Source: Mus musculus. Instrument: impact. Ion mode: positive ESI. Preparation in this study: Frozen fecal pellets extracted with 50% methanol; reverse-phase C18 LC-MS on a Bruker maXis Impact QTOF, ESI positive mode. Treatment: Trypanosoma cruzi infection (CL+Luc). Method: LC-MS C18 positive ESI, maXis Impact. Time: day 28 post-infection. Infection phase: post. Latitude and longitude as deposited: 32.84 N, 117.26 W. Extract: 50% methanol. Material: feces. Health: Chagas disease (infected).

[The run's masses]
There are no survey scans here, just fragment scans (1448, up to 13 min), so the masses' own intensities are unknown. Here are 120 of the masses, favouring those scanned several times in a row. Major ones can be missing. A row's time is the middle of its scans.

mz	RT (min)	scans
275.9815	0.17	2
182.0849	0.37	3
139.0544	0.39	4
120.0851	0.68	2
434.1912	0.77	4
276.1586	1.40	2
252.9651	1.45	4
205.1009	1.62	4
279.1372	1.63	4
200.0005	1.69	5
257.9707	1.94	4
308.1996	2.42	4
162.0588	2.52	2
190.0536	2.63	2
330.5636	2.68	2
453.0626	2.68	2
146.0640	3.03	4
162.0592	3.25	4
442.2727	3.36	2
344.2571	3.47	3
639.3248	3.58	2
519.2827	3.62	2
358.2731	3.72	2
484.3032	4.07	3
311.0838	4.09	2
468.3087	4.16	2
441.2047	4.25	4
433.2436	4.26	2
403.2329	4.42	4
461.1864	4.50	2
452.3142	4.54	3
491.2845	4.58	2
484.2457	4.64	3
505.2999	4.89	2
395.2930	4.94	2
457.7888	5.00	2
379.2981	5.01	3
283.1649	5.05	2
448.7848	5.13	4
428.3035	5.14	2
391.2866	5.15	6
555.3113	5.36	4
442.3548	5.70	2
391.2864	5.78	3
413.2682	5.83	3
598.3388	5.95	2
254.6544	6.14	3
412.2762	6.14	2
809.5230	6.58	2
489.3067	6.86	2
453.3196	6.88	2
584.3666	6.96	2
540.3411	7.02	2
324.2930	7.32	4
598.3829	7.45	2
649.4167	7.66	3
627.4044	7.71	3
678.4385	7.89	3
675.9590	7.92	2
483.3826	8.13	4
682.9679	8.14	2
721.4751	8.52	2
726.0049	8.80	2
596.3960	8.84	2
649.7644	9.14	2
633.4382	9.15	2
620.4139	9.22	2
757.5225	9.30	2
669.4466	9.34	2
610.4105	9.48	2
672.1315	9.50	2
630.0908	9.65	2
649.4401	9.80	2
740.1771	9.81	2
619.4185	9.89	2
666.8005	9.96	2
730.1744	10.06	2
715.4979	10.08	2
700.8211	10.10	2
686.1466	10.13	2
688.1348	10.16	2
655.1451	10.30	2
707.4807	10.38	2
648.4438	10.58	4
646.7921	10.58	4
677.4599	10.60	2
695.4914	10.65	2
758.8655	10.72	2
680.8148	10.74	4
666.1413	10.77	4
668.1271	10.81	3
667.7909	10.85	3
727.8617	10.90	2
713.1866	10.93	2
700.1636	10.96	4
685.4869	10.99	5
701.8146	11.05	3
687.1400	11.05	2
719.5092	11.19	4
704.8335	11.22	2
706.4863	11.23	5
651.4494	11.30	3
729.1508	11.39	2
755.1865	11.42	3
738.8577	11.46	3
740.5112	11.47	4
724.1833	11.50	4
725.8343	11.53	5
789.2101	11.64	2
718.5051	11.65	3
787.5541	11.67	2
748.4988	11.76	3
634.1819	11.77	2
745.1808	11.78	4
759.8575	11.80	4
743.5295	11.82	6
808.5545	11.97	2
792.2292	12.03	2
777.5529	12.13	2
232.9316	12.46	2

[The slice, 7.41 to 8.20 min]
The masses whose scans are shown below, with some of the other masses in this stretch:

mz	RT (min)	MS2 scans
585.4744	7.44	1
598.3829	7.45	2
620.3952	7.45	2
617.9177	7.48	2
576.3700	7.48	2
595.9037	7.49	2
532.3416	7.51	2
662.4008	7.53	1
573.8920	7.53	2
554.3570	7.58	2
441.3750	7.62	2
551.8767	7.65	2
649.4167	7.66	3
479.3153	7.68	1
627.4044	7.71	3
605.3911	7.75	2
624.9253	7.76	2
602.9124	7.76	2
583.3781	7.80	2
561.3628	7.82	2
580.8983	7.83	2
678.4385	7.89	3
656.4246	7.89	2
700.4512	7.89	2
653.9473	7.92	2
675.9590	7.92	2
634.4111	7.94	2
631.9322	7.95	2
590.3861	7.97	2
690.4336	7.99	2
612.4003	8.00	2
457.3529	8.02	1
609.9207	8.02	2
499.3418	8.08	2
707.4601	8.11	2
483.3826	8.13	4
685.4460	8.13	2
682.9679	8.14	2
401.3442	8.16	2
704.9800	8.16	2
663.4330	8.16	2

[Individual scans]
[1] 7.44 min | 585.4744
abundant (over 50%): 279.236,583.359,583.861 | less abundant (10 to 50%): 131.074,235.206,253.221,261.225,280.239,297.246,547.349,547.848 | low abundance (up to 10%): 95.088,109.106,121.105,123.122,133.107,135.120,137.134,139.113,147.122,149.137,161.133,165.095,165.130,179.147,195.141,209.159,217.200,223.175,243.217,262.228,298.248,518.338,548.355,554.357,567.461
Ion formula probably C34H65O7+. This scan alone may not settle the call. Much of the strong signal is not assigned to this ion.

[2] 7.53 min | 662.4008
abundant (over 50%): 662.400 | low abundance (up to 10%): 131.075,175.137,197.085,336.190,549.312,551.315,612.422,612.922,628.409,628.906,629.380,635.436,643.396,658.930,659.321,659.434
Composition C33H57N3NaO9+; not identified further. This scan alone may not settle the call.

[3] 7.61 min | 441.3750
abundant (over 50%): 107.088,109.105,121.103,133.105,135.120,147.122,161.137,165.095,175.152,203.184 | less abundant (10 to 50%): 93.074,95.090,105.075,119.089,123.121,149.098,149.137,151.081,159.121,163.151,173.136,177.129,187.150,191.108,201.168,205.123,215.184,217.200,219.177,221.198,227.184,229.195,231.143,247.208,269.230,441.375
Composition C30H49O2+; not identified further. This scan alone may not settle the call. Much of the strong signal is not assigned to this ion.

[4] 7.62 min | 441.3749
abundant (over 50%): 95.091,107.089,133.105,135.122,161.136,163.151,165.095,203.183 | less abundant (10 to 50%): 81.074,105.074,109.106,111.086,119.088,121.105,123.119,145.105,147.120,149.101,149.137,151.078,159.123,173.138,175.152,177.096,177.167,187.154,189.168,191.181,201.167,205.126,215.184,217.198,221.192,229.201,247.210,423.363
Composition C30H49O2+; not identified further. Much of the strong signal is not assigned to this ion.

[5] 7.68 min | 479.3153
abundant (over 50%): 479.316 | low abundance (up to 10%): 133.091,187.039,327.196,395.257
Ion formula probably C29H44NaO4+. This scan alone may not settle the call.
Chance of each structure for C29H44O4 [M+Na]+:
Callystatin A, CCC(C=CC1CC=CC(=O)O1)=CC(C)CC=CC(C)=CC(C)C(=O)C(C)C(O)C(C)CC: 0.26
COc1cc(C)c(OC)c(CC=C(C)CCC=C(C)CCCC(C)C(=O)CC2OC2(C)C)c1: 0.04
other: 0.70

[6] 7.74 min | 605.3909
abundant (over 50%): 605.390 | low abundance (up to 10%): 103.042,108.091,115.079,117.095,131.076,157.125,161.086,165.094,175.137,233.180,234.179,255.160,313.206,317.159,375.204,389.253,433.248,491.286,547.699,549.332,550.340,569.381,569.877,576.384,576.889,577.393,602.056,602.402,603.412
Mass differences fit CO to 577.393, C4H8 to 549.332.

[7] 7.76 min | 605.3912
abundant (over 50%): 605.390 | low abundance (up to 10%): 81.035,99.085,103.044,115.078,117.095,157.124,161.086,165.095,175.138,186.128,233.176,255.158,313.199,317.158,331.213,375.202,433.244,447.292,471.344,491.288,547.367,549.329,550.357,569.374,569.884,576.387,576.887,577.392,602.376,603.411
Mass differences fit 2 H2O to 569.374, C4H8 to 549.329.

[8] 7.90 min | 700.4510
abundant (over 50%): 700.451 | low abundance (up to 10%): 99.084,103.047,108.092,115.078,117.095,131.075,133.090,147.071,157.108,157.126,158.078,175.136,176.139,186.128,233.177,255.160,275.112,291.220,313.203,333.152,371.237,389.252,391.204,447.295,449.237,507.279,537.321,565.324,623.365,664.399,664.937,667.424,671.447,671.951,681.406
Not annotated.

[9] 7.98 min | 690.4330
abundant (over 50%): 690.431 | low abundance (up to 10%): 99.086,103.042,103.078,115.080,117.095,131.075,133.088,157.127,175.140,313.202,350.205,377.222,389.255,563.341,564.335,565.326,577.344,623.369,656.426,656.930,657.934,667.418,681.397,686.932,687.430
Ion formula probably C35H61N3NaO9+.

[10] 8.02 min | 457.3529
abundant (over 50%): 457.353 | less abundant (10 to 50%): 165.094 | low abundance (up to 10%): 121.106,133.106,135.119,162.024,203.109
Ion formula probably C26H49O6+. This scan alone may not settle the call.

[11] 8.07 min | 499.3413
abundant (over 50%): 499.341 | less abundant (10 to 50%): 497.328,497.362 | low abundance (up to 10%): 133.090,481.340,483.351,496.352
Ion formula probably C29H48NaO5+. This scan alone may not settle the call.

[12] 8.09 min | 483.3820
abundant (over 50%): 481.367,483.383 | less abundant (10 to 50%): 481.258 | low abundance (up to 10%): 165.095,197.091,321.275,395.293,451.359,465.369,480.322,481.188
Ion formula probably C30H52NaO3+. This scan alone may not settle the call.

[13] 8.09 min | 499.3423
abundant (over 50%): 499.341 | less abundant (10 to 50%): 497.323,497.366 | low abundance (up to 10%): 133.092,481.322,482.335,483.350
C29H48NaO5+; most likely C29H48O5 as [M+Na]+. No structure assigned.

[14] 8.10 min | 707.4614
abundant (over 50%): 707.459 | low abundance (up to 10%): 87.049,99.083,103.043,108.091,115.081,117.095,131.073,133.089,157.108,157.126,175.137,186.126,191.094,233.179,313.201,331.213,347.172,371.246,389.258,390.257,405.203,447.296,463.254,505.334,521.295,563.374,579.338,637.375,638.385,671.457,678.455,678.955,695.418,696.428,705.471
Ion formula probably C34H68NaO13+. This scan alone may not settle the call.

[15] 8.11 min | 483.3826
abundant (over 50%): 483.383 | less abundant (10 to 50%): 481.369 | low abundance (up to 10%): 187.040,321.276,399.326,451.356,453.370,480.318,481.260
Ion formula probably C30H52NaO3+. This scan alone may not settle the call.

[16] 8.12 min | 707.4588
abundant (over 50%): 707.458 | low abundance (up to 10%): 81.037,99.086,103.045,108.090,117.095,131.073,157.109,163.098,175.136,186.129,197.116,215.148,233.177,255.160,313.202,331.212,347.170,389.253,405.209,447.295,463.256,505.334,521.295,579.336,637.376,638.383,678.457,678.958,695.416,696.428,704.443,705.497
Ion formula probably C34H68NaO13+. This scan alone may not settle the call.

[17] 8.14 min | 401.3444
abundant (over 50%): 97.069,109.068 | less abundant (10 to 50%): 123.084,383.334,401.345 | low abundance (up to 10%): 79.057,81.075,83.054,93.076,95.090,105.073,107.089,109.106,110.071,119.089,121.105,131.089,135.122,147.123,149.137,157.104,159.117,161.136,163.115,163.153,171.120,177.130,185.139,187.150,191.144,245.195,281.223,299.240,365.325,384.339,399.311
C27H45O2+; most likely C27H44O2 as [M+H]+. No structure assigned. Much of the strong signal is not assigned to this ion.

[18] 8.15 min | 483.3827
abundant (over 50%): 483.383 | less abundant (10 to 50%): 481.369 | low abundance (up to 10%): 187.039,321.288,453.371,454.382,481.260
Ion formula probably C30H52NaO3+. This scan alone may not settle the call.

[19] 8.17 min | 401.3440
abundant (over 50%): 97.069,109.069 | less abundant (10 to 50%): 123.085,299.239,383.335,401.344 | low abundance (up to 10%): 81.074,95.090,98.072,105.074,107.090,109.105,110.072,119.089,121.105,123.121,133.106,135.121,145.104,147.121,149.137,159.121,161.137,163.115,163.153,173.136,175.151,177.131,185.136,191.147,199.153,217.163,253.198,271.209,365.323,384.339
C27H45O2+; most likely C27H44O2 as [M+H]+. No structure assigned. Much of the strong signal is not assigned to this ion.

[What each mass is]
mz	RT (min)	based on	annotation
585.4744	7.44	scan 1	tentatively C34H65O7+ (the spectrum may be mixed)
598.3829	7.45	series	probably a PEG-type polymer or detergent, in a series 44.026 Da apart in neutral mass
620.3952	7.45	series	probably a PEG-type polymer or detergent, in a series 44.026 Da apart in neutral mass
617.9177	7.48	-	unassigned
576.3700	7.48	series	probably a PEG-type polymer or detergent, in a series 44.026 Da apart in neutral mass
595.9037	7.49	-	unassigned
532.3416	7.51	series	probably a PEG-type polymer or detergent, in a series 44.026 Da apart in neutral mass
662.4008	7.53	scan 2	probably C33H57N3NaO9+
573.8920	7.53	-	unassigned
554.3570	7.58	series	probably a PEG-type polymer or detergent, in a series 44.026 Da apart in neutral mass
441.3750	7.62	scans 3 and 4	probably C30H49O2+ (the spectrum may be mixed)
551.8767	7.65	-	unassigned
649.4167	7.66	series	probably a PEG-type polymer or detergent, in a series 44.026 Da apart in neutral mass
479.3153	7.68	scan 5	tentatively C29H44NaO4+
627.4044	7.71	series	probably a PEG-type polymer or detergent, in a series 44.026 Da apart in neutral mass
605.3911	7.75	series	probably a PEG-type polymer or detergent, in a series 44.026 Da apart in neutral mass
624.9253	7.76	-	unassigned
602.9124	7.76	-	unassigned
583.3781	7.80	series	probably a PEG-type polymer or detergent, in a series 44.026 Da apart in neutral mass
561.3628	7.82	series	probably a PEG-type polymer or detergent, in a series 44.026 Da apart in neutral mass
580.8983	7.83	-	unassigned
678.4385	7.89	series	probably a PEG-type polymer or detergent, in a series 44.026 Da apart in neutral mass
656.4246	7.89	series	probably a PEG-type polymer or detergent, in a series 44.026 Da apart in neutral mass
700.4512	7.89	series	probably a PEG-type polymer or detergent, in a series 44.026 Da apart in neutral mass
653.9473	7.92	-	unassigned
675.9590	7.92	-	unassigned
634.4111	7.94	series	probably a PEG-type polymer or detergent, in a series 44.026 Da apart in neutral mass
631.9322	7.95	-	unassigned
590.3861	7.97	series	probably a PEG-type polymer or detergent, in a series 44.026 Da apart in neutral mass
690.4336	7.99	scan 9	tentatively C35H61N3NaO9+
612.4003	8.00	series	probably a PEG-type polymer or detergent, in a series 44.026 Da apart in neutral mass
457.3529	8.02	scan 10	tentatively C26H49O6+
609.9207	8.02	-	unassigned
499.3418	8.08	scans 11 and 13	probably C29H48O5 [M+Na]+
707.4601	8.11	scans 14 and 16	tentatively C34H68NaO13+, in a PEG-type series, so probably a contaminant
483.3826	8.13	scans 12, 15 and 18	tentatively C30H52NaO3+
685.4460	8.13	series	probably a PEG-type polymer or detergent, in a series 44.026 Da apart in neutral mass
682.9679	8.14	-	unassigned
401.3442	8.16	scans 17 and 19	probably C27H44O2 [M+H]+ (the spectrum may be mixed)
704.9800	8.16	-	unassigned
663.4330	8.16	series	probably a PEG-type polymer or detergent, in a series 44.026 Da apart in neutral mass